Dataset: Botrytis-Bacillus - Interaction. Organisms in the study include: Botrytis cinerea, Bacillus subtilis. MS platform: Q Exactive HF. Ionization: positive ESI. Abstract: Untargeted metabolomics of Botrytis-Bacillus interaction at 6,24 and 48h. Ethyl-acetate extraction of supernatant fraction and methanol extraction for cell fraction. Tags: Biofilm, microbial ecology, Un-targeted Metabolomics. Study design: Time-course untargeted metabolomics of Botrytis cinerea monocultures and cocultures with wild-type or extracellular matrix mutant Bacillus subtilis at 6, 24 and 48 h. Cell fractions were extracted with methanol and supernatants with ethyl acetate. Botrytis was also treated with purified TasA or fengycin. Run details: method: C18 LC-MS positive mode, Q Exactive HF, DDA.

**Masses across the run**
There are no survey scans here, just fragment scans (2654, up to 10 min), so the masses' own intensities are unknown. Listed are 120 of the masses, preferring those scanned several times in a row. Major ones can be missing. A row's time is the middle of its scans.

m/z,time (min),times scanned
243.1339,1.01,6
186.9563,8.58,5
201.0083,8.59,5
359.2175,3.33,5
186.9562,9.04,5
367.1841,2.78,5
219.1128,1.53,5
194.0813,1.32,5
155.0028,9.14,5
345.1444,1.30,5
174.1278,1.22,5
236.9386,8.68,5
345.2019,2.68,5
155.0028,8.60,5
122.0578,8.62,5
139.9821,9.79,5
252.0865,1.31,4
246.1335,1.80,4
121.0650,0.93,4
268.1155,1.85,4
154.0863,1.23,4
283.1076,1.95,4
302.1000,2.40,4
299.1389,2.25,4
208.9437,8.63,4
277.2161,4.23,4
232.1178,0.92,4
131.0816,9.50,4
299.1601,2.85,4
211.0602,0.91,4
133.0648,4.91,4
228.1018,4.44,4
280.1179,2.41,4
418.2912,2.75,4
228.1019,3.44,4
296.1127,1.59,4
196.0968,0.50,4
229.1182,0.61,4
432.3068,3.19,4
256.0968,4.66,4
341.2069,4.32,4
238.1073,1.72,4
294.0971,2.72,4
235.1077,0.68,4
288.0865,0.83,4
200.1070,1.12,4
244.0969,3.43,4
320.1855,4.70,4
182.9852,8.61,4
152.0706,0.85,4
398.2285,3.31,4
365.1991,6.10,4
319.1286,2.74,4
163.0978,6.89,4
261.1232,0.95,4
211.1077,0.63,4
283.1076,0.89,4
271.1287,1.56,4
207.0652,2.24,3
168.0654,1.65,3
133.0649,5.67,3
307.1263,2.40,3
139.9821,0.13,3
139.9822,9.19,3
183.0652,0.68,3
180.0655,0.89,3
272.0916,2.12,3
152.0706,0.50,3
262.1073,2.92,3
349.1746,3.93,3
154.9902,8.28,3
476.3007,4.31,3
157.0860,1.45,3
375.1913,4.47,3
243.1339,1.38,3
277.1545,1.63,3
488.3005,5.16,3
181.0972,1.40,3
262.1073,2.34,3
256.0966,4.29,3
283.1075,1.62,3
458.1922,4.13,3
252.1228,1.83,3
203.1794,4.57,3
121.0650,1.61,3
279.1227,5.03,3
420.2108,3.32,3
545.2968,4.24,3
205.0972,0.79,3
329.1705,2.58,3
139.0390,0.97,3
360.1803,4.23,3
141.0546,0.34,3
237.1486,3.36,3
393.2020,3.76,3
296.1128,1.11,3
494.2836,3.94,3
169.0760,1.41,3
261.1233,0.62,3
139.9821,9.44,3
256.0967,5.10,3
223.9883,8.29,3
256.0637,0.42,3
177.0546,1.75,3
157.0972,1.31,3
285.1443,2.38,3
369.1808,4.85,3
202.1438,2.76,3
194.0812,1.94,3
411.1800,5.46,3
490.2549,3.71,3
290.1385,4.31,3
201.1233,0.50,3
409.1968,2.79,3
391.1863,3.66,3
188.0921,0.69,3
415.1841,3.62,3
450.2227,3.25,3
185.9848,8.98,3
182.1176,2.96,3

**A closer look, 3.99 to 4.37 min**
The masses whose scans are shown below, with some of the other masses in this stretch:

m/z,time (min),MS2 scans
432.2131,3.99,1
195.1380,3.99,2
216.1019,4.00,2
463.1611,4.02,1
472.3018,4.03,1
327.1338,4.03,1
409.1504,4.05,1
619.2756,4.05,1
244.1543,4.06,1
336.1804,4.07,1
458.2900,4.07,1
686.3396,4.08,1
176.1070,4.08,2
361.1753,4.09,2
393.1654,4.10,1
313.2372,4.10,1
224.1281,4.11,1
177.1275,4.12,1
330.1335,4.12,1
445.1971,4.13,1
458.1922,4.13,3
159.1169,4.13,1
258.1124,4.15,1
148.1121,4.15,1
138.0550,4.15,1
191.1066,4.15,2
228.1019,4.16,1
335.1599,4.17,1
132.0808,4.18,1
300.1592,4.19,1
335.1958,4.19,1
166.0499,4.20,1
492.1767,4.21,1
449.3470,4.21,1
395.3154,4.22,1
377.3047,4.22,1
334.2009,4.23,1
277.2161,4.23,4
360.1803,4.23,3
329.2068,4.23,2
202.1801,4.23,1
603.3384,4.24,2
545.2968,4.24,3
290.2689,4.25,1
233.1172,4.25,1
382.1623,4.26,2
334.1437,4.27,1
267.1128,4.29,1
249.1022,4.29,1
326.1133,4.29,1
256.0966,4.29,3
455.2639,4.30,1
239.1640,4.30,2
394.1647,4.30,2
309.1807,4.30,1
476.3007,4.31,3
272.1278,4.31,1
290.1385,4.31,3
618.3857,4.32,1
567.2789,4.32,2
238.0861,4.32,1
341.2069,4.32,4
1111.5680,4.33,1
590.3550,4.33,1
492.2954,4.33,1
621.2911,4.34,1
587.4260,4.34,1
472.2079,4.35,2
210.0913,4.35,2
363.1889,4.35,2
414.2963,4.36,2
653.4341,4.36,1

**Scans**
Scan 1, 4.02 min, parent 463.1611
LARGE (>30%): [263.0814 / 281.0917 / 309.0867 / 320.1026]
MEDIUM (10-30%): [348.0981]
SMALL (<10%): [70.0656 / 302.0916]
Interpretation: C24H23N4O6+; most likely C24H22N4O6 as [M+H]+. No structure assigned. Confidence 0.93.
Peaks:
263.0814 = C16H11N2O2+
281.0917 = C16H13N2O3+ loss of C8H10N2O3
309.0867 = C17H13N2O4+ loss of C7H10N2O2
320.1026 = C18H14N3O3+ loss of C6H9NO3
348.0981 = C19H14N3O4+ loss of C5H9NO2
Possible structures for C24H22N4O6 [M+H]+ (probability):
O=C(NCC(=O)N1CCCC1C(=O)O)c1cc2c([nH]c3ccccc32)c(-c2ccc(CO)o2)n1 (in silico) (0.20)
none of these (0.80)

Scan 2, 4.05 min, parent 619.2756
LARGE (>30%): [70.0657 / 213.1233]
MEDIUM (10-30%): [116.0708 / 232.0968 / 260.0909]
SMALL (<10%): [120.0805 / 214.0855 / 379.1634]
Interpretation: Fragments with one fitting formula: 116.0708 C5H10NO2+, 70.0657 C4H8N+.

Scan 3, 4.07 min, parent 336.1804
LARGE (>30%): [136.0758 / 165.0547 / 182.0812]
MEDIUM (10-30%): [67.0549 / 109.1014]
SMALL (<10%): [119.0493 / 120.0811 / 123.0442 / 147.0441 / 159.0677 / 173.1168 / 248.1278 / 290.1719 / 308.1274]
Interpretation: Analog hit: Tyr-C9:0 | CCCCCCCCC(=O)NC(Cc1ccc(O)cc1)C(=O)O | [M+H]+ | delta +13.9793 | +O -H2. Ion C18H26NO5+, neutral C18H25NO5. Probably CH2 oxidized to a carbonyl; the site is not known. The formula is firmer than the structure.
Peaks:
67.0549 = C5H7+
119.0493 = C8H7O+
120.0811 = C8H10N+
123.0442 = C7H7O2+
136.0758 = C8H10NO+
147.0441 = C9H7O2+ loss of C9H19NO3
165.0547 = C9H9O3+ loss of C9H17NO2
182.0812 = C9H12NO3+ loss of C9H14O2

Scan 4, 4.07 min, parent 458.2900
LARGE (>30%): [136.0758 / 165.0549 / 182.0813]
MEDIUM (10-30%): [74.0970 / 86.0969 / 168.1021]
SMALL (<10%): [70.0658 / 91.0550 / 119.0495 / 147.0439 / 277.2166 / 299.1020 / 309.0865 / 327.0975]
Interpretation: C27H40NO5+; most likely C27H39NO5 as [M+H]+. No structure assigned. Confidence 0.88. Likely class: Carboxylic acids and derivatives.
Peaks:
70.0658 = C4H8N+
74.0970 = C4H12N+
86.0969 = C5H12N+
91.0550 = C7H7+
119.0495 = C8H7O+
136.0758 = C8H10NO+
147.0439 = C9H7O2+
165.0549 = C9H9O3+
168.1021 = C9H14NO2+
182.0813 = C9H12NO3+
277.2166 = C18H29O2+ loss of C9H11NO3

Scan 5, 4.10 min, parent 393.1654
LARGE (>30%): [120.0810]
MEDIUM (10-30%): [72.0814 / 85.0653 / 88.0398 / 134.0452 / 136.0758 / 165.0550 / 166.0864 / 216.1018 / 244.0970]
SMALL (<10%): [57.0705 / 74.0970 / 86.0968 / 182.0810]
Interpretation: C19H25N2O7+; most likely C19H24N2O7 as [M+H]+. No structure assigned. Confidence 0.95. Likely class: Carboxylic acids and derivatives.
Peaks:
57.0705 = C4H9+
72.0814 = C4H10N+
74.0970 = C4H12N+
85.0653 = C5H9O+
86.0968 = C5H12N+
88.0398 = C3H6NO2+
120.0810 = C8H10N+
134.0452 = C4H8NO4+
136.0758 = C8H10NO+
165.0550 = C9H9O3+
166.0864 = C9H12NO2+
182.0810 = C9H12NO3+
216.1018 = C13H14NO2+ loss of C6H11NO5
244.0970 = C14H14NO3+ loss of C5H11NO4

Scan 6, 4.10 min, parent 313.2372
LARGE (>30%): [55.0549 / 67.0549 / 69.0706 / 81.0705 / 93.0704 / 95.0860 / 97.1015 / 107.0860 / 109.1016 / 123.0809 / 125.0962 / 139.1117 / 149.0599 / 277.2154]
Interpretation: The ion is C18H33O4+. Confidence 1.00.
Peaks:
55.0549 = C4H7+
67.0549 = C5H7+
69.0706 = C5H9+
81.0705 = C6H9+
93.0704 = C7H9+
95.0860 = C7H11+
97.1015 = C7H13+
107.0860 = C8H11+
109.1016 = C8H13+
123.0809 = C8H11O+ loss of C10H22O3
125.0962 = C8H13O+ loss of C10H20O3
139.1117 = C9H15O+ loss of C9H18O3
149.0599 = C9H9O2+

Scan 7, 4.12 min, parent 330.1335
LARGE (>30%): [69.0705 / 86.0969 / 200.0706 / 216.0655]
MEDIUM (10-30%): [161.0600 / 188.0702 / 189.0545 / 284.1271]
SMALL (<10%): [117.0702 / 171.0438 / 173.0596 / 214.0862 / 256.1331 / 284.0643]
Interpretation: The ion is C18H20NO5+. Confidence 1.00.
Peaks:
69.0705 = C5H9+
86.0969 = C5H12N+
117.0702 = C9H9+
161.0600 = C10H9O2+ loss of C8H11NO3
171.0438 = C11H7O2+ loss of C7H13NO3
173.0596 = C11H9O2+ loss of C7H11NO3
188.0702 = C11H10NO2+ loss of C7H10O3
189.0545 = C11H9O3+ loss of C7H11NO2
200.0706 = C12H10NO2+ loss of C6H10O3
214.0862 = C13H12NO2+ loss of C5H8O3
216.0655 = C12H10NO3+ loss of C6H10O2
256.1331 = C16H18NO2+ loss of C2H2O3

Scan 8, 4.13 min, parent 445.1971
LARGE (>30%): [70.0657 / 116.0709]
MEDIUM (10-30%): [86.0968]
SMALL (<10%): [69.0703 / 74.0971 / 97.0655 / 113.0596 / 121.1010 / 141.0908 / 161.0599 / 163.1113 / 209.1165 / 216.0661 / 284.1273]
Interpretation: Tentative composition C23H29N2O7+. Confidence 0.58.
Peaks:
69.0703 = C5H9+
70.0657 = C4H8N+
86.0968 = C5H12N+
116.0709 = C5H10NO2+
121.1010 = C9H13+
141.0908 = C8H13O2+
161.0599 = C10H9O2+
163.1113 = C11H15O+
216.0661 = C12H10NO3+
Possible structures for C23H28N2O7 [M+H]+ (probability):
COc1ccc2c(CC(=O)N3CCCC3C(=O)NC(CC(C)C)C(=O)O)cc(=O)oc2c1 (0.35)
none of these (0.65)

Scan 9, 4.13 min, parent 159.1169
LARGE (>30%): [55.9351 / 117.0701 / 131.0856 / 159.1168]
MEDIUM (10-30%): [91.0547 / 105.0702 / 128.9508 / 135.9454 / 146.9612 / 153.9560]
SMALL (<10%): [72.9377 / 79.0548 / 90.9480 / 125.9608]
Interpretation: The ion is C12H15+. A better scan would help confirm this.

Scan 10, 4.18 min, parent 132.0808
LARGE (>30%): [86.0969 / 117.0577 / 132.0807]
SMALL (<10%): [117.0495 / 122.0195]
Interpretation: The ion is C9H10N+.

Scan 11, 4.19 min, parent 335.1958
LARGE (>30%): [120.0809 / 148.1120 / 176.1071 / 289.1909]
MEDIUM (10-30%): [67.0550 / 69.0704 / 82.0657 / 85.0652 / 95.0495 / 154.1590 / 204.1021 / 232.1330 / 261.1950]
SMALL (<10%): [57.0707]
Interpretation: C18H27N2O4+; most likely C18H26N2O4 as [M+H]+. No structure assigned. Confidence 0.87. Likely class: Carboxylic acids and derivatives.
Peaks:
57.0707 = C4H9+
67.0550 = C5H7+
69.0704 = C5H9+
82.0657 = C5H8N+
85.0652 = C5H9O+
95.0495 = C6H7O+
120.0809 = C8H10N+
148.1120 = C10H14N+ loss of C8H13NO4
154.1590 = C10H20N+ loss of C8H7NO4
176.1071 = C11H14NO+ loss of C7H13NO3
204.1021 = C12H14NO2+ loss of C6H13NO2
232.1330 = C14H18NO2+ loss of C4H9NO2
289.1909 = C17H25N2O2+ loss of CH2O2

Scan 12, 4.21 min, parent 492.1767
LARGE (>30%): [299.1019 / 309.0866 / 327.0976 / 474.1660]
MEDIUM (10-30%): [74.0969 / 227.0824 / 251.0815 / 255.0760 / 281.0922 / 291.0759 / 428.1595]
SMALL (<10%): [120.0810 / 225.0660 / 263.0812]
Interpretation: C26H26N3O7+; most likely C26H25N3O7 as [M+H]+. No structure assigned. Confidence 0.98. Likely class: Carboxylic acids and derivatives.
Peaks:
74.0969 = C4H12N+
120.0810 = C8H10N+
225.0660 = C13H9N2O2+
227.0824 = C13H11N2O2+
251.0815 = C15H11N2O2+
255.0760 = C14H11N2O3+
263.0812 = C16H11N2O2+
281.0922 = C16H13N2O3+
309.0866 = C17H13N2O4+ loss of C9H13NO3
327.0976 = C17H15N2O5+ loss of C9H11NO2
428.1595 = C22H24N2O7+•
474.1660 = C26H24N3O6+ loss of H2O

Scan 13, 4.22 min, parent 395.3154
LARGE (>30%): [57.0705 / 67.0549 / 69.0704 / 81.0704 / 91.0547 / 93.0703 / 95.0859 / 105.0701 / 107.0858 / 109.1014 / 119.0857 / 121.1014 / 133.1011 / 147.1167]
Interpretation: The ion is C24H43O4+. Confidence 0.98.
Peaks:
57.0705 = C4H9+
67.0549 = C5H7+
69.0704 = C5H9+
81.0704 = C6H9+
91.0547 = C7H7+
93.0703 = C7H9+
95.0859 = C7H11+
105.0701 = C8H9+
107.0858 = C8H11+
109.1014 = C8H13+
119.0857 = C9H11+
121.1014 = C9H13+
133.1011 = C10H13+
147.1167 = C11H15+

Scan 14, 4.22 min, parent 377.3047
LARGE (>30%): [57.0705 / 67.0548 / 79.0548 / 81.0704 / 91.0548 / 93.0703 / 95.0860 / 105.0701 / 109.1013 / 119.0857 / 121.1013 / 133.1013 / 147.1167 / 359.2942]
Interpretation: The ion is C24H41O3+. Confidence 1.00.
Peaks:
57.0705 = C4H9+
67.0548 = C5H7+
79.0548 = C6H7+
81.0704 = C6H9+
91.0548 = C7H7+
93.0703 = C7H9+
95.0860 = C7H11+
105.0701 = C8H9+
109.1013 = C8H13+
119.0857 = C9H11+
121.1013 = C9H13+
133.1013 = C10H13+
147.1167 = C11H15+
359.2942 = C24H39O2+ loss of H2O

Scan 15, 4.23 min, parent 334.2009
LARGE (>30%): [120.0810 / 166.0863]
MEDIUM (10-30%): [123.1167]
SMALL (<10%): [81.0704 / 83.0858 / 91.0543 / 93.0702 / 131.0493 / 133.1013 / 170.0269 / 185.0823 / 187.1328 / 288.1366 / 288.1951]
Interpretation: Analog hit: 3-hydroxyundecanoyl phenylalanine | CCCCCCCCC(O)CC(=O)NC(Cc1ccccc1)C(=O)O | [M+H]+ | delta -16.0313 | -CH4. Formula C19H27NO4, [M+H]+. The link is tentative.
Peaks:
81.0704 = C6H9+
83.0858 = C6H11+
91.0543 = C7H7+
93.0702 = C7H9+
120.0810 = C8H10N+
131.0493 = C9H7O+
133.1013 = C10H13+
166.0863 = C9H12NO2+ loss of C10H16O2

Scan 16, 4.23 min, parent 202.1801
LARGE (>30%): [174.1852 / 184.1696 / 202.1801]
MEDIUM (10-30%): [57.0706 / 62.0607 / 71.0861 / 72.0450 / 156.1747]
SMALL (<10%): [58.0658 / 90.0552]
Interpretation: C11H24NO2+; most likely C11H23NO2 as [M+H]+. No structure assigned. Confidence 0.99. Likely class: Carboxylic acids and derivatives.
Peaks:
57.0706 = C4H9+ loss of C7H15NO2
58.0658 = C3H8N+ loss of C8H16O2
62.0607 = C2H8NO+ loss of C9H16O
71.0861 = C5H11+ loss of C6H13NO2
72.0450 = C3H6NO+ loss of C8H18O
156.1747 = C10H22N+ loss of CH2O2
174.1852 = C10H24NO+ loss of CO
184.1696 = C11H22NO+ loss of H2O
202.1801 = C11H24NO2+ (precursor)
Possible structures for C11H23NO2 [M+H]+ (probability):
CCCCCCCCN(C=O)CCO (in silico) (0.19)
none of these (0.81)

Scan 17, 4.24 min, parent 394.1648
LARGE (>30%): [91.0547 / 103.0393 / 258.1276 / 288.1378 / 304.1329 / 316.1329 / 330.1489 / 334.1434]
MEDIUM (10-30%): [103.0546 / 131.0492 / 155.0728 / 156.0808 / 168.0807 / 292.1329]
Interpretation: The ion is C23H24NO5+. Confidence 0.98.
Peaks:
91.0547 = C7H7+
103.0393 = C4H7O3+
103.0546 = C8H7+
131.0492 = C9H7O+
155.0728 = C11H9N+•
156.0808 = C11H10N+
168.0807 = C12H10N+
258.1276 = C19H16N+ loss of C4H8O5
292.1329 = C19H18NO2+ loss of C4H6O3
304.1329 = C20H18NO2+ loss of C3H6O3
316.1329 = C21H18NO2+ loss of C2H6O3
330.1489 = C22H20NO2+ loss of CH2O2 + H2O
334.1434 = C21H20NO3+ loss of C2H4O2

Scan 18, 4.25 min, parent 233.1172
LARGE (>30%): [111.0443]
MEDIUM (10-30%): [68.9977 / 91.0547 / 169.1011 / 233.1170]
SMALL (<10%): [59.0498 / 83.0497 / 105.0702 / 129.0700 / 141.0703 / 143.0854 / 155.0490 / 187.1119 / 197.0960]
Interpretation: The ion is C14H17O3+. Confidence 1.00.
Peaks:
59.0498 = C3H7O+ loss of C11H10O2
68.9977 = C3HO2+ loss of C11H16O
91.0547 = C7H7+ loss of C7H10O3
105.0702 = C8H9+ loss of C6H8O3
111.0443 = C6H7O2+ loss of C8H10O
129.0700 = C10H9+ loss of C4H8O3
143.0854 = C11H11+ loss of C3H6O3
155.0490 = C11H7O+
169.1011 = C13H13+ loss of CH2O2 + H2O
187.1119 = C13H15O+ loss of CH2O2
233.1170 = C14H17O3+ (precursor)

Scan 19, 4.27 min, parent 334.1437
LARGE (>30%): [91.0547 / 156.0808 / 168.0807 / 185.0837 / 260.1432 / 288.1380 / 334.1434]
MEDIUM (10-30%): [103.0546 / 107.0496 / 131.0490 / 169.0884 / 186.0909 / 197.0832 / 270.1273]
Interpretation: The ion is C21H20NO3+. Confidence 1.00.
Peaks:
91.0547 = C7H7+
103.0546 = C8H7+
107.0496 = C7H7O+
131.0490 = C9H7O+
156.0808 = C11H10N+ loss of C10H10O3
168.0807 = C12H10N+ loss of C9H10O3
169.0884 = C12H11N+•
185.0837 = C12H11NO+•
186.0909 = C12H12NO+ loss of C9H8O2
197.0832 = C13H11NO+•
260.1432 = C19H18N+ loss of C2H2O3
270.1273 = C20H16N+ loss of CH2O2 + H2O
288.1380 = C20H18NO+ loss of CH2O2
334.1434 = C21H20NO3+ (precursor)

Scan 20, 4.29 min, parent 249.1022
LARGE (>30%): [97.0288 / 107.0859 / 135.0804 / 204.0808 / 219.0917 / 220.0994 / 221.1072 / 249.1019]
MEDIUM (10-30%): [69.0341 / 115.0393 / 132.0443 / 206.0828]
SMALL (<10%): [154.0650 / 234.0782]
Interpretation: C16H13N2O+; most likely C16H12N2O as [M+H]+. No structure assigned. Confidence 0.96. Likely class: Benzazepines.
Peaks:
69.0341 = C4H5O+ loss of C12H8N2
132.0443 = C8H6NO+ loss of C8H7N
154.0650 = C11H8N+ loss of C5H5NO
204.0808 = C15H10N+ loss of CH3NO
219.0917 = C15H11N2+ loss of CH2O
220.0994 = C15H12N2+•
221.1072 = C15H13N2+ loss of CO
234.0782 = C15H10N2O+•
249.1019 = C16H13N2O+ (precursor)
Possible structures for C16H12N2O [M+H]+ (probability):
7,12-dihydro-5H-indolo[3,2-d][1]benzazepin-6-one, O=C1Cc2c([nH]c3ccccc23)-c2ccccc2N1 (0.45)
6,12-dihydroindolo[2,3-a]quinolizine-3-carbaldehyde, O=CC1=CN2CC=c3c([nH]c4ccccc34)=C2C=C1 (0.23)
6,11-dihydro-5H-indolo[3,2-c]quinoline-6-carbaldehyde, O=CC1Nc2ccccc2-c2[nH]c3ccccc3c21 (0.06)
none of these (0.26)

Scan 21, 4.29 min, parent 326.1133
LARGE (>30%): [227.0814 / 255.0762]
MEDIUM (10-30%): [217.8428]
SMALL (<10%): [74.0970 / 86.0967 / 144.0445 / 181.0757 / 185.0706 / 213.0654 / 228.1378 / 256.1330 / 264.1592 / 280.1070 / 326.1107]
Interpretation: C17H16N3O4+; most likely C17H15N3O4 as [M+H]+. No structure assigned. Confidence 0.98. Likely class: Harmala alkaloids.
Peaks:
181.0757 = C12H9N2+ loss of C5H7NO4
185.0706 = C11H9N2O+ loss of C6H7NO3
213.0654 = C12H9N2O2+ loss of C5H7NO2
227.0814 = C13H11N2O2+ loss of C4H5NO2
255.0762 = C14H11N2O3+ loss of C3H5NO
326.1107 = C17H16N3O4+ (precursor)
Possible structures for C17H15N3O4 [M+H]+ (probability):
CC(=O)c1nc(C(=O)NC(C)C(=O)O)cc2c1[nH]c1ccccc12 (in silico) (0.21)
none of these (0.79)

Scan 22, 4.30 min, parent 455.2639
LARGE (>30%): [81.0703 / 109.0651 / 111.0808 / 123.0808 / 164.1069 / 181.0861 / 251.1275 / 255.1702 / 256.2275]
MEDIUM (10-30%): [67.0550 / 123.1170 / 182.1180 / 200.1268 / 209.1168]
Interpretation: Fragments with one fitting formula: 164.1069 C10H14NO+, 123.1170 C9H15+, 123.0808 C8H11O+, 111.0808 C7H11O+, 109.0651 C7H9O+, 81.0703 C6H9+.

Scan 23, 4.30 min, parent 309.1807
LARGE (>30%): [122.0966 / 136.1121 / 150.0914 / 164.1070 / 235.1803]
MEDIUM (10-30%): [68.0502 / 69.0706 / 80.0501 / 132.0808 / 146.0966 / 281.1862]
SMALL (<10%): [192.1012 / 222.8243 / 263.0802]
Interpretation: C16H25N2O4+; most likely C16H24N2O4 as [M+H]+. No structure assigned. Confidence 0.82.
Peaks:
68.0502 = C4H6N+
69.0706 = C5H9+
80.0501 = C5H6N+
122.0966 = C8H12N+ loss of C8H13NO4
132.0808 = C9H10N+ loss of C7H15NO4
136.1121 = C9H14N+ loss of C7H11NO4
146.0966 = C10H12N+ loss of C6H13NO4
150.0914 = C9H12NO+ loss of C7H13NO3
164.1070 = C10H14NO+ loss of C6H11NO3
235.1803 = C14H23N2O+ loss of C2H2O3
281.1862 = C15H25N2O3+ loss of CO

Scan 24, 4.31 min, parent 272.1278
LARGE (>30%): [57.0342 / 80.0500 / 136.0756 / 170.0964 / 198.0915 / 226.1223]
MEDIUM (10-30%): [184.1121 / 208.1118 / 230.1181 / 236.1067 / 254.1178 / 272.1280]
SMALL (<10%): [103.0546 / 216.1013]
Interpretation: C16H18NO3+; most likely C16H17NO3 as [M+H]+. No structure assigned. Confidence 0.86.
Peaks:
57.0342 = C3H5O+
80.0500 = C5H6N+ loss of C11H12O3
103.0546 = C8H7+ loss of C8H11NO3
136.0756 = C8H10NO+ loss of C8H8O2
170.0964 = C12H12N+ loss of C4H6O3
184.1121 = C13H14N+ loss of C3H4O3
198.0915 = C13H12NO+ loss of C3H6O2
208.1118 = C15H14N+ loss of CH2O2 + H2O
226.1223 = C15H16NO+ loss of CH2O2
230.1181 = C14H16NO2+ loss of C2H2O
236.1067 = C16H14NO+ loss of 2 H2O
254.1178 = C16H16NO2+ loss of H2O
272.1280 = C16H18NO3+ (precursor)
Possible structures for C16H17NO3 [M+H]+ (probability):
CCC(=O)c1ccn(CC(C(=O)O)c2ccccc2)c1 (in silico) (0.15)
none of these (0.85)

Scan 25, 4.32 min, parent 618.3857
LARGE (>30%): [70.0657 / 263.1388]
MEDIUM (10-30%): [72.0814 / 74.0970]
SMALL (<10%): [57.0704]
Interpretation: Fragments with one fitting formula: 74.0970 C4H12N+, 72.0814 C4H10N+, 70.0657 C4H8N+.

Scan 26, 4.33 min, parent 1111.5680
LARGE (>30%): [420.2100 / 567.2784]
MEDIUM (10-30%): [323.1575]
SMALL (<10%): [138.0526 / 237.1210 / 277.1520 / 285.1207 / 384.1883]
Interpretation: Tentative composition C56H80N8NaO14+. Some main peaks are unassigned, so the spectrum may be mixed.

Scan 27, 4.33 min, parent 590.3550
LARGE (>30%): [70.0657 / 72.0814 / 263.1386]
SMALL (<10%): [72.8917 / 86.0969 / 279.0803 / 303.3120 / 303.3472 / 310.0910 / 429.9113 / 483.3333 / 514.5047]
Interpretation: Fragments with one fitting formula: 72.0814 C4H10N+, 70.0657 C4H8N+.

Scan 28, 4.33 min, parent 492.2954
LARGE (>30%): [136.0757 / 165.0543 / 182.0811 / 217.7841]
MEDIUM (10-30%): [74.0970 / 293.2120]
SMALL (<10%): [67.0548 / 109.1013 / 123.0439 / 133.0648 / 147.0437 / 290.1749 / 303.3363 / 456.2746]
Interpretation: C27H42NO7+; most likely C27H41NO7 as [M+H]+. No structure assigned. Confidence 0.92. Likely class: Carboxylic acids and derivatives.
Peaks:
67.0548 = C5H7+
74.0970 = C4H12N+
109.1013 = C8H13+
123.0439 = C7H7O2+
133.0648 = C9H9O+
136.0757 = C8H10NO+
147.0437 = C9H7O2+
165.0543 = C9H9O3+
182.0811 = C9H12NO3+
290.1749 = C17H24NO3+
293.2120 = C18H29O3+ loss of C9H13NO4
456.2746 = C27H38NO5+ loss of 2 H2O

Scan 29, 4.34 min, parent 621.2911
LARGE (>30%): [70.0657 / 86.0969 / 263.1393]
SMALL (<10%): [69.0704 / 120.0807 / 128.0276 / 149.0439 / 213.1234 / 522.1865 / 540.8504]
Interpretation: Fragments with one fitting formula: 86.0969 C5H12N+, 70.0657 C4H8N+.

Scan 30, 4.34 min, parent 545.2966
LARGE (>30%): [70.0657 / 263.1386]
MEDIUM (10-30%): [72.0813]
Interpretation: Tentative composition C28H41N4O7+. Confidence 0.86.
Peaks:
70.0657 = C4H8N+
72.0813 = C4H10N+
263.1386 = C14H19N2O3+

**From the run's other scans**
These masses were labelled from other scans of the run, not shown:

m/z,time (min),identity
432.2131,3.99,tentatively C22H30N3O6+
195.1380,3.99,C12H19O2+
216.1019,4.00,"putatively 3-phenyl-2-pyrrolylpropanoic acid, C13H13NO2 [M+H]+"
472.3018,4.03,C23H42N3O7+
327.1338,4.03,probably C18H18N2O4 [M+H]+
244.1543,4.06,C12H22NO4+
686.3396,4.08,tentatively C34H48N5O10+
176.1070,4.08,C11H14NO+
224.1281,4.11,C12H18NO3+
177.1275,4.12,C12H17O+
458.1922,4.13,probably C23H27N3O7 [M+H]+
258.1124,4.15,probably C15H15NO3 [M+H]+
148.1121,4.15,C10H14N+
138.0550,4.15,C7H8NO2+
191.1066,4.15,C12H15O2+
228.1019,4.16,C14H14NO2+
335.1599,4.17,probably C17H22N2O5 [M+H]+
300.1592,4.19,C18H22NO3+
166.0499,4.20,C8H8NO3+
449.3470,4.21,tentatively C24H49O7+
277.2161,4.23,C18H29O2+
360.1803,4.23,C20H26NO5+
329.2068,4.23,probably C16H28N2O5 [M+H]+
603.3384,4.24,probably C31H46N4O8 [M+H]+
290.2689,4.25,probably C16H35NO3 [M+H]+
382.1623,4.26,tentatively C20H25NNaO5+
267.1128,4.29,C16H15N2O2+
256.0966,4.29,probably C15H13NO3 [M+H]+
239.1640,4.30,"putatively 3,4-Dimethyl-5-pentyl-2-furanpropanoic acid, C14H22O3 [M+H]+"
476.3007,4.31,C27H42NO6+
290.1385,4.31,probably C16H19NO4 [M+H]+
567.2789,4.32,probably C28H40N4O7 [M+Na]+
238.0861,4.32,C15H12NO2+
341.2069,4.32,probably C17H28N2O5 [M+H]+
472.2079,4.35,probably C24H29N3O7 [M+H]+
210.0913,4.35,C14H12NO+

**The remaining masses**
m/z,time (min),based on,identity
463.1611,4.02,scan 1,probably C24H22N4O6 [M+H]+
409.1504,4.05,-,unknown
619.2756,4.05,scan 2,unknown
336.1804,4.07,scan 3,probably C18H25NO5 [M+H]+
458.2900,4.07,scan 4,probably C27H39NO5 [M+H]+
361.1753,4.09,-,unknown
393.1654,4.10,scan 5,probably C19H24N2O7 [M+H]+
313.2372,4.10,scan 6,C18H33O4+
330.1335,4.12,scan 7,C18H20NO5+
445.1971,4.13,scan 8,tentatively C23H29N2O7+
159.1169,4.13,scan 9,probably C12H15+
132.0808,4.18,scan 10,probably C9H10N+
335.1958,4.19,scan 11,probably C18H26N2O4 [M+H]+
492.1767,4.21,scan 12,probably C26H25N3O7 [M+H]+
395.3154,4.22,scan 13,C24H43O4+
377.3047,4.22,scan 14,C24H41O3+
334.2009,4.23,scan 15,probably C19H27NO4 [M+H]+
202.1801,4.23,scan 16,probably C11H23NO2 [M+H]+
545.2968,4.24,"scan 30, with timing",probably [M+H]+ of the molecule that gives 567.2789 (C28H40N4O7)
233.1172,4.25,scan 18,C14H17O3+
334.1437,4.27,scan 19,C21H20NO3+
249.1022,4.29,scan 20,probably C16H12N2O [M+H]+
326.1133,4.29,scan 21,probably C17H15N3O4 [M+H]+
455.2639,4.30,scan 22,unknown
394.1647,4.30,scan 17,C23H24NO5+
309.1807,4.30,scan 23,probably C16H24N2O4 [M+H]+
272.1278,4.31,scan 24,probably C16H17NO3 [M+H]+
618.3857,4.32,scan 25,unknown
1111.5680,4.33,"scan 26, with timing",probably [2M+Na]+ of the molecule that gives 567.2789 (C28H40N4O7)
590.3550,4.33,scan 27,unknown
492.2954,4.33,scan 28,probably C27H41NO7 [M+H]+
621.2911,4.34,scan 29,unknown
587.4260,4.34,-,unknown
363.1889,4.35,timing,probably [M+Na]+ of the molecule that gives 341.2069 (C17H28N2O5)
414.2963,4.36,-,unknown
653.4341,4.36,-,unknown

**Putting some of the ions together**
- At 4.32 min, 3 masses probably come from one molecule, C28H40N4O7: 567.2789 [M+Na]+, 545.2968 [M+H]+ and 1111.5680 [2M+Na]+.
- At 4.32 min, 2 masses probably come from one molecule, C17H28N2O5: 341.2069 [M+H]+ and 363.1889 [M+Na]+.